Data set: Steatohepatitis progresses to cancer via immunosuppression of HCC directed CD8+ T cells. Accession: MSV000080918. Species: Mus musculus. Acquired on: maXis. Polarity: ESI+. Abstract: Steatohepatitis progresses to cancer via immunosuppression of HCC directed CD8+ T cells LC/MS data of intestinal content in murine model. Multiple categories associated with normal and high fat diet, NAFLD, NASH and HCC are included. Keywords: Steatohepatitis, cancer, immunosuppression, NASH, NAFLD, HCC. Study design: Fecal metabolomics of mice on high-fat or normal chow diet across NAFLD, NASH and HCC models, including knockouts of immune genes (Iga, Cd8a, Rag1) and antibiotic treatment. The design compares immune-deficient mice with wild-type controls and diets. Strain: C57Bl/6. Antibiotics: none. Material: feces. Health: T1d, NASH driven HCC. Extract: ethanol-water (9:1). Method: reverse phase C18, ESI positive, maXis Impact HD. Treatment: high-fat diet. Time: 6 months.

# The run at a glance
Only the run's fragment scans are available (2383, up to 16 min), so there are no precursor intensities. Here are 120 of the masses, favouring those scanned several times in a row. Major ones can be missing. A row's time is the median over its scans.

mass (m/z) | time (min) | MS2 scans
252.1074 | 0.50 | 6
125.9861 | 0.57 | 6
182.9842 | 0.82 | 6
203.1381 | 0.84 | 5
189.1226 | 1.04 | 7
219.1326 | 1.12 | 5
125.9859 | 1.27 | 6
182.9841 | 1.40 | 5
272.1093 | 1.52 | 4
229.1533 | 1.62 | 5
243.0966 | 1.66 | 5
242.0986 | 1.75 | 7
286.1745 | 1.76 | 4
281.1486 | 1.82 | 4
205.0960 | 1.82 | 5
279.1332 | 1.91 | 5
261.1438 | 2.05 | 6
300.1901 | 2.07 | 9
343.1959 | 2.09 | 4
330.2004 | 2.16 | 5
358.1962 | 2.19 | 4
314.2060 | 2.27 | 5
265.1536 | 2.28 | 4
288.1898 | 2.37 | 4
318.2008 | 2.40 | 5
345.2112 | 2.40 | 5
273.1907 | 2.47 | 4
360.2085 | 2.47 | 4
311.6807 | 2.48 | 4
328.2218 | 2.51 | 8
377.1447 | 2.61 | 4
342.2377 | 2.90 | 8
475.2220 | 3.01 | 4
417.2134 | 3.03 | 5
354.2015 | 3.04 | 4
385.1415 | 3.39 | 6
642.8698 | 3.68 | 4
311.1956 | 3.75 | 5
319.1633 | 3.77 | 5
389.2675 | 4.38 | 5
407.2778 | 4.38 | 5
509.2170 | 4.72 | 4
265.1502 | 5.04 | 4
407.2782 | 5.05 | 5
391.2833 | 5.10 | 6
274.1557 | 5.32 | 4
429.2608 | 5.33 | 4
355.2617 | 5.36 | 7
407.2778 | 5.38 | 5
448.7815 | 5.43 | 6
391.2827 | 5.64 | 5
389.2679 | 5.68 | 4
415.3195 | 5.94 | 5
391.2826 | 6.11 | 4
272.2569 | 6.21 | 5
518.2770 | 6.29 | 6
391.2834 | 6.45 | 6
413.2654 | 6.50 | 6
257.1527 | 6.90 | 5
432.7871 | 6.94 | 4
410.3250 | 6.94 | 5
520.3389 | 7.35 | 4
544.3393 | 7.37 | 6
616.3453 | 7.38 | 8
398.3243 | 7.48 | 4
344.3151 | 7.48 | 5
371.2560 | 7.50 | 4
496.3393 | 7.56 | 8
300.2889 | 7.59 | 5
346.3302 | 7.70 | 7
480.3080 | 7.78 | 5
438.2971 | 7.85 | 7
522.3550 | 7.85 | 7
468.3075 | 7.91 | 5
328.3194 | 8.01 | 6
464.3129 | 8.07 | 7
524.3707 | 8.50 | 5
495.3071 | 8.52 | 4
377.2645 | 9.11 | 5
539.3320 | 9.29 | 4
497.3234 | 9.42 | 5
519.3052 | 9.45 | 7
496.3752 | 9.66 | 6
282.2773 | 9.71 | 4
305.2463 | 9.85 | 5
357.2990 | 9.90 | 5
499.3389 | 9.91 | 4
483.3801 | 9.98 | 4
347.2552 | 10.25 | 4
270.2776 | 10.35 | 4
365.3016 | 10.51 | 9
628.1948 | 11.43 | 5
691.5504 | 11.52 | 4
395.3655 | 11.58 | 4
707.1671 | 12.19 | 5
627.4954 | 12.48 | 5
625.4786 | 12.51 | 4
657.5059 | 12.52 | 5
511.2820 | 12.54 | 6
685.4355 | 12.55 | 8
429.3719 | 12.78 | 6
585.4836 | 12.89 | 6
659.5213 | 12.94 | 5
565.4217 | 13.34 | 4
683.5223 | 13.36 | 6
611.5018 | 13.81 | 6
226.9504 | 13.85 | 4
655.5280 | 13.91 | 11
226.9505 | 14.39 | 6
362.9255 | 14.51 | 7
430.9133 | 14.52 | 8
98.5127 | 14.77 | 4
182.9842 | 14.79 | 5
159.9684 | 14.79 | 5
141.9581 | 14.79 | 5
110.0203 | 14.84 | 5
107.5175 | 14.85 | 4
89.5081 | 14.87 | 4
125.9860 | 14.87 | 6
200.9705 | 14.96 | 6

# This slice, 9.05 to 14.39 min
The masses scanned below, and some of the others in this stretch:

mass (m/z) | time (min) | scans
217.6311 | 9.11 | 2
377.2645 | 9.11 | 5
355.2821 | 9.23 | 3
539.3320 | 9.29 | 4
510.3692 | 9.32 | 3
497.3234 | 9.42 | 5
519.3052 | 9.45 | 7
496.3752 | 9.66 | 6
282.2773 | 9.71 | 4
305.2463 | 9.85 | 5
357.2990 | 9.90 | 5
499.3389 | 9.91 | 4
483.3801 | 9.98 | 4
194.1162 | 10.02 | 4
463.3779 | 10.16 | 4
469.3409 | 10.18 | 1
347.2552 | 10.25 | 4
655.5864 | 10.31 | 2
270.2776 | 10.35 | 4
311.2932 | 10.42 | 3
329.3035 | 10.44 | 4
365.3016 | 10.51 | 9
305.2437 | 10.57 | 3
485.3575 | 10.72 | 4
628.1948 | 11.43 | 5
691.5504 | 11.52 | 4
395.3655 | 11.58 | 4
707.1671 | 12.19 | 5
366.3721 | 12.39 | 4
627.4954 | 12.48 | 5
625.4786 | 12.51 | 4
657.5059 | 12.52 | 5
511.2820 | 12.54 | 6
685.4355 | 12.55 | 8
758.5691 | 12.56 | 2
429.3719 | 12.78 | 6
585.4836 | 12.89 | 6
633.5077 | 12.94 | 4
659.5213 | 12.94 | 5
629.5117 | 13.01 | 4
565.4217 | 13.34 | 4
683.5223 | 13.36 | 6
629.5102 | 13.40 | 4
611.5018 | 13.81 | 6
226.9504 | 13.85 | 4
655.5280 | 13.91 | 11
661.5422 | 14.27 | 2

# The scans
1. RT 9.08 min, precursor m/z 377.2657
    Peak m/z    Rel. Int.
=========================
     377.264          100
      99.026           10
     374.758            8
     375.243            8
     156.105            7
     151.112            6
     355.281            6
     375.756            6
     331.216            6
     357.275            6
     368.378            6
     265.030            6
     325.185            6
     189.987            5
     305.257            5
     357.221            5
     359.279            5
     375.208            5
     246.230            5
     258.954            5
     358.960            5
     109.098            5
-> Ion formula probably C21H38NaO4+. A better scan would help confirm this.

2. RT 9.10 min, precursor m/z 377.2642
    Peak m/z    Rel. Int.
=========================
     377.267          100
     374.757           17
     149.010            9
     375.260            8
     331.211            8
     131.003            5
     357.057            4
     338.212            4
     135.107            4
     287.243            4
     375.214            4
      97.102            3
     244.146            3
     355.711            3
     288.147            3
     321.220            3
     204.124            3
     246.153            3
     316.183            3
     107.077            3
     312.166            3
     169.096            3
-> Ion formula probably C21H38NaO4+. A better scan would help confirm this.

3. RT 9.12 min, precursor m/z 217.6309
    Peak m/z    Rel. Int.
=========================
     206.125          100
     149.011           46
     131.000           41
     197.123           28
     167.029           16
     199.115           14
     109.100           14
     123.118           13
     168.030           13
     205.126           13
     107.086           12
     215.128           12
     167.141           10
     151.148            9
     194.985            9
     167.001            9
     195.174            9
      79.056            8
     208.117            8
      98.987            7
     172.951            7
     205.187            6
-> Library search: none. Formula: undetermined.

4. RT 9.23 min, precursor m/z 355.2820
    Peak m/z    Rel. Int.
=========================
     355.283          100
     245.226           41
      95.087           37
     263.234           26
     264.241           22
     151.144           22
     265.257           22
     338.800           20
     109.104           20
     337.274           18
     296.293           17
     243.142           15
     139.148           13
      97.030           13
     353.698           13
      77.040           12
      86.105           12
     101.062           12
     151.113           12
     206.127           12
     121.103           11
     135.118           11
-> The ion is C21H39O4+. A better scan would help confirm this.

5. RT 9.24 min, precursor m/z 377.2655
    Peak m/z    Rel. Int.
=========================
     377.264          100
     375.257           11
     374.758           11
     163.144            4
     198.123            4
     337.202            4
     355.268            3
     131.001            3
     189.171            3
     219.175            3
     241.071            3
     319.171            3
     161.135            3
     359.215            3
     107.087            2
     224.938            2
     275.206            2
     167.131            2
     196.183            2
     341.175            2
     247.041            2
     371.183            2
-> The ion is C21H38NaO4+. A better scan would help confirm this.

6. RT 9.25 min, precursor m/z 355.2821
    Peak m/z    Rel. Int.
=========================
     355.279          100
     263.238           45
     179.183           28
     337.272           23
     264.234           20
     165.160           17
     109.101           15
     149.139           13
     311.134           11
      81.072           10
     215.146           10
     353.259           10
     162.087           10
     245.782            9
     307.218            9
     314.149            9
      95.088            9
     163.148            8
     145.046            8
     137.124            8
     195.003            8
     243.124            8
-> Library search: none. Formula: undetermined. Mass differences fit H2O to 337.272. Fragments with one fitting formula: 109.101 C8H13+.

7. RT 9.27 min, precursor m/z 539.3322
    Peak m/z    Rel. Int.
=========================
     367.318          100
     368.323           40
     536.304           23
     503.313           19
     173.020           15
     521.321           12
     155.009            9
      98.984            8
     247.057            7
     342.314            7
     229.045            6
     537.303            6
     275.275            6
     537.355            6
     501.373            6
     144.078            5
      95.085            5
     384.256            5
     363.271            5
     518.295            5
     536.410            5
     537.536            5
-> Ion formula probably C26H52O9P+.

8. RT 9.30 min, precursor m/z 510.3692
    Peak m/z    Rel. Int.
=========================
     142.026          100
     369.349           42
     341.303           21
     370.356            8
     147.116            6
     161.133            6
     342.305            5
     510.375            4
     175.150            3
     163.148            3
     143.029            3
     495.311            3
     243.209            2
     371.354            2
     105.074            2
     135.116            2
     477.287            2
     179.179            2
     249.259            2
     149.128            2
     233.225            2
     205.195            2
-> Likely CC(C)CCCC(C)C1CCC2C3CC=C4CC(OP(=O)(O)OCCN)CCC4(C)C3CCC12C or a close isomer (C29H52NO4P, [M+H]+). Confidence 0.76. Class: Steroids and steroid derivatives.
Structure candidates for C29H52NO4P [M+H]+, most likely first: CC(C)CCCC(C)C1CCC2C3CC=C4CC(OP(=O)(O)OCCN)CCC4(C)C3CCC12C: 0.35 | other: 0.65
Peak assignments: m/z 142.026 C2H9NO4P+ | m/z 147.116 C11H15+ | m/z 161.133 C12H17+ | m/z 369.349 C27H45+ | m/z 510.375 C29H53NO4P+ (precursor)

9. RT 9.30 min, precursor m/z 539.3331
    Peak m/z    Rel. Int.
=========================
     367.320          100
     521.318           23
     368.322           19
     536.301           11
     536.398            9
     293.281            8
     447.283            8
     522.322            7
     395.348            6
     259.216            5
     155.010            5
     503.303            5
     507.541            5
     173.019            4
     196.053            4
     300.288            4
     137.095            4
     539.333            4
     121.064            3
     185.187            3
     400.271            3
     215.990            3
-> Likely the lipid LPG 20:1 (C26H51O9P, [M+H]+). Confidence 0.75.
Peak assignments: m/z 155.010 C3H8O5P+ | m/z 367.320 C23H43O3+ | m/z 539.333 C26H52O9P+ (precursor)

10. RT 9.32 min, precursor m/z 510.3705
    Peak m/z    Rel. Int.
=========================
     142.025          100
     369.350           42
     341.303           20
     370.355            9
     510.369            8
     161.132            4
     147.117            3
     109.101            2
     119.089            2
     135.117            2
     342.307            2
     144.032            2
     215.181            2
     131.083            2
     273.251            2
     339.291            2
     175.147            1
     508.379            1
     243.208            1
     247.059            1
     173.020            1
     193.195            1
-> Likely CC(C)CCCC(C)C1CCC2C3CC=C4CC(OP(=O)(O)OCCN)CCC4(C)C3CCC12C or a close isomer (C29H52NO4P, [M+H]+). Confidence 0.76. Class: Steroids and steroid derivatives.
Structure candidates for C29H52NO4P [M+H]+, most likely first: CC(C)CCCC(C)C1CCC2C3CC=C4CC(OP(=O)(O)OCCN)CCC4(C)C3CCC12C: 0.35 | other: 0.65
Peak assignments: m/z 142.025 C2H9NO4P+ | m/z 161.132 C12H17+ | m/z 369.350 C27H45+ | m/z 510.369 C29H53NO4P+ (precursor)

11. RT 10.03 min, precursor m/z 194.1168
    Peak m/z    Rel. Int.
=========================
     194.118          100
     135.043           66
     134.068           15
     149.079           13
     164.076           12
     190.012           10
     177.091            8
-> The ion is C11H16NO2+. Confidence 0.95.
Peak assignments: m/z 135.043 C8H7O2+ loss of C3H9N | m/z 177.091 C11H13O2+ loss of NH3 | m/z 194.118 C11H16NO2+ (precursor)

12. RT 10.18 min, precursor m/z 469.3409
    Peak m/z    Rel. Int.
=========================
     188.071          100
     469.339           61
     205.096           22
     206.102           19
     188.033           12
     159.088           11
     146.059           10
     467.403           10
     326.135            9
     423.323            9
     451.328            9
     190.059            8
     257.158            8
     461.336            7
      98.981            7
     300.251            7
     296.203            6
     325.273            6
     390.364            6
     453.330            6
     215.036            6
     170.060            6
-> Likely the lipid FA 18:1 amide of tryptophan (C29H44N2O3, [M+H]+). Confidence 0.75.
Peak assignments: m/z 146.059 C9H8NO+ | m/z 170.060 C11H8NO+ | m/z 188.033 C10H6NO3+ | m/z 188.071 C11H10NO2+ | m/z 205.096 C11H13N2O2+ | m/z 325.273 C20H37O3+ | m/z 469.339 C29H45N2O3+ (precursor)

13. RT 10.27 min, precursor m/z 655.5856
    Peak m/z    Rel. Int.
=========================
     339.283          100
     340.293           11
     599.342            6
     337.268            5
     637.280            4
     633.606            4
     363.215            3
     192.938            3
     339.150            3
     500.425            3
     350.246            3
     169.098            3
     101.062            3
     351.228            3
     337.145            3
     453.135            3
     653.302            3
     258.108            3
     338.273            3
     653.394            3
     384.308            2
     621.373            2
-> Ion formula probably C38H80NaO6+. A better scan would help confirm this. Much of the strong signal is not assigned to this ion.

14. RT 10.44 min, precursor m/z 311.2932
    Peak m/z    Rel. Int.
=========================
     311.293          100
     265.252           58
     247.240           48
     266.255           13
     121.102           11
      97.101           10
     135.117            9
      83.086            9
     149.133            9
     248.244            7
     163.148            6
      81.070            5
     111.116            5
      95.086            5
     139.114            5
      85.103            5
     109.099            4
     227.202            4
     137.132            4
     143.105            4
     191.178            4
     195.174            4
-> C20H39O2+; most likely C20H38O2 as [M+H]+. No structure assigned. Confidence 0.98. Class: Fatty Acyls.
Peak assignments: m/z 81.070 C6H9+ | m/z 95.086 C7H11+ | m/z 97.101 C7H13+ | m/z 111.116 C8H15+ | m/z 121.102 C9H13+ | m/z 135.117 C10H15+ | m/z 137.132 C10H17+ | m/z 143.105 C8H15O2+ | m/z 149.133 C11H17+ | m/z 163.148 C12H19+ | m/z 195.174 C13H23O+ | m/z 265.252 C18H33O+ loss of C2H6O | m/z 311.293 C20H39O2+ (precursor)

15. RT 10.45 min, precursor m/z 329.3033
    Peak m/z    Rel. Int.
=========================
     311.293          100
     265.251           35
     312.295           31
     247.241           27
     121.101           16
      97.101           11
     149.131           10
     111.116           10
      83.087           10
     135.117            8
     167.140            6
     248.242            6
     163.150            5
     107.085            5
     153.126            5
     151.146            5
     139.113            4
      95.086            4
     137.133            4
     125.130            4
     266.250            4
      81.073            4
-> C20H41O3+; most likely C20H40O3 as [M+H]+. No structure assigned. Confidence 0.99. Class: Fatty Acyls.
Structure candidates for C20H40O3 [M+H]+, most likely first: ethyl 12-hydroxyoctadecanoate, CCCCCCC(O)CCCCCCCCCCC(=O)OCC: 0.09 | ethyl 10-hydroxyoctadecanoate, CCCCCCCCC(O)CCCCCCCCC(=O)OCC: 0.07 | ethyl 9-hydroxyoctadecanoate, CCCCCCCCCC(O)CCCCCCCC(=O)OCC: 0.06 | other: 0.78
Peak assignments: m/z 97.101 C7H13+ | m/z 107.085 C8H11+ | m/z 111.116 C8H15+ | m/z 121.101 C9H13+ | m/z 135.117 C10H15+ | m/z 153.126 C10H17O+ | m/z 247.241 C18H31+ | m/z 311.293 C20H39O2+ loss of H2O

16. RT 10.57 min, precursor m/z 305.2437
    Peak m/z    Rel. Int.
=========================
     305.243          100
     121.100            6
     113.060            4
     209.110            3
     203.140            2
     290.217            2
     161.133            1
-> The ion is C18H34NaO2+. Another ion of the same compound would help confirm this. Confidence 0.92.
Peak assignments: m/z 113.060 C6H9O2+ | m/z 121.100 C9H13+ | m/z 203.140 C12H20NaO+ | m/z 305.243 C18H34NaO2+ (precursor)

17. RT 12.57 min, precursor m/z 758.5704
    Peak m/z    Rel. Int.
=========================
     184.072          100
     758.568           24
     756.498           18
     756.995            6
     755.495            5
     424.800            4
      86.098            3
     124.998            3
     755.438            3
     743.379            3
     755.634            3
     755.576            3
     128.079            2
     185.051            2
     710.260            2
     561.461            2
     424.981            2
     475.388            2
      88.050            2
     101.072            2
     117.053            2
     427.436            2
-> Fragments are those of a phosphatidylcholine. Mass fits PC 34:2, C42H80NO8P, as [M+H]+.
Peak assignments: m/z 758.568 C42H81NO8P+ (precursor)

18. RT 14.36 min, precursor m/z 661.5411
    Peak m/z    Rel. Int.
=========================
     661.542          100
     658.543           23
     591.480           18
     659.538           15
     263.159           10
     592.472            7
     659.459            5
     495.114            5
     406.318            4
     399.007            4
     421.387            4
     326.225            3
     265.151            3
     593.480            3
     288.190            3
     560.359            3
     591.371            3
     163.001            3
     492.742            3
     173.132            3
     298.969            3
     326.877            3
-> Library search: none. Formula: undetermined. Mass differences fit C5H8 to 593.480. Fragments with one fitting formula: 173.132 C13H17+.

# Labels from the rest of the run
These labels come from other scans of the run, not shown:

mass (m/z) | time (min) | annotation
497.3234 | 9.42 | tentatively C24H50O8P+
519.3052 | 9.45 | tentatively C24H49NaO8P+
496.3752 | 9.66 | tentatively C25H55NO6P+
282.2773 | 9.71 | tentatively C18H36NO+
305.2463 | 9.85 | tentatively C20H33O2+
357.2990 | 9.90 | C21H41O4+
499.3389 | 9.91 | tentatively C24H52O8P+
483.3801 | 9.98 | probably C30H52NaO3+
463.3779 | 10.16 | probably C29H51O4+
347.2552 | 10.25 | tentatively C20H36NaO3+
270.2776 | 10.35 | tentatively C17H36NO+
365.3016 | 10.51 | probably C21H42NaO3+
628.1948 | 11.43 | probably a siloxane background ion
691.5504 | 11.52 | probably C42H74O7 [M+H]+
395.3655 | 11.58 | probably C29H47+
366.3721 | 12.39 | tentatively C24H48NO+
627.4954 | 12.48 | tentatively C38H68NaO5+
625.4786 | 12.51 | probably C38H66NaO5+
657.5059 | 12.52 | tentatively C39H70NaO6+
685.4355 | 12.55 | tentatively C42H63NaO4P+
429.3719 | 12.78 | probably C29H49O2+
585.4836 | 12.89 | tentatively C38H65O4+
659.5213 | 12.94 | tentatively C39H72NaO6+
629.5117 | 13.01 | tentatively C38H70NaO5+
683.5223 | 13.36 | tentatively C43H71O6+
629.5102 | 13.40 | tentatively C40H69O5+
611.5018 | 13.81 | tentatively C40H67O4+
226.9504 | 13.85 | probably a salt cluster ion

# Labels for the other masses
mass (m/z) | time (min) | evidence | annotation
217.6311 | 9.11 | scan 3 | no label
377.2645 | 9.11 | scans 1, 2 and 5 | tentatively C21H38NaO4+
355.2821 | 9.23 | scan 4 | probably C21H39O4+
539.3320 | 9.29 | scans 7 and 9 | likely LPG 20:1, C26H51O9P [M+H]+
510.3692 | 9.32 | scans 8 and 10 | likely CC(C)CCCC(C)C1CCC2C3CC=C4CC(OP(=O)(O)OCCN)CCC4(C)C3CCC12C or an isomer, C29H52NO4P [M+H]+
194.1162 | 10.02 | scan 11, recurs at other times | C11H16NO2+ (perhaps background, or a peak's tail)
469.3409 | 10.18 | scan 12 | likely FA 18:1 amide of tryptophan, C29H44N2O3 [M+H]+
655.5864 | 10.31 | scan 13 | tentatively C38H80NaO6+ (the spectrum may be mixed)
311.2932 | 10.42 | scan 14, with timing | probably [M+H-H2O]+ of the molecule that gives 329.3035 (C20H40O3)
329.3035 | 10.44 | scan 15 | probably C20H40O3 [M+H]+
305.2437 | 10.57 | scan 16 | probably C18H34NaO2+
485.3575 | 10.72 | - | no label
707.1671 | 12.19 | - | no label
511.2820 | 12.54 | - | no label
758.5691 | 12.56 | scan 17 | PC 34:2, C42H80NO8P [M+H]+
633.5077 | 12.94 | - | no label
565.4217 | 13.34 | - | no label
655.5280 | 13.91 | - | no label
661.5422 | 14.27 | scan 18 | no label

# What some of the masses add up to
- At 10.44 min, 2 masses probably come from one molecule, C20H40O3: 329.3035 [M+H]+ and 311.2932 [M+H-H2O]+.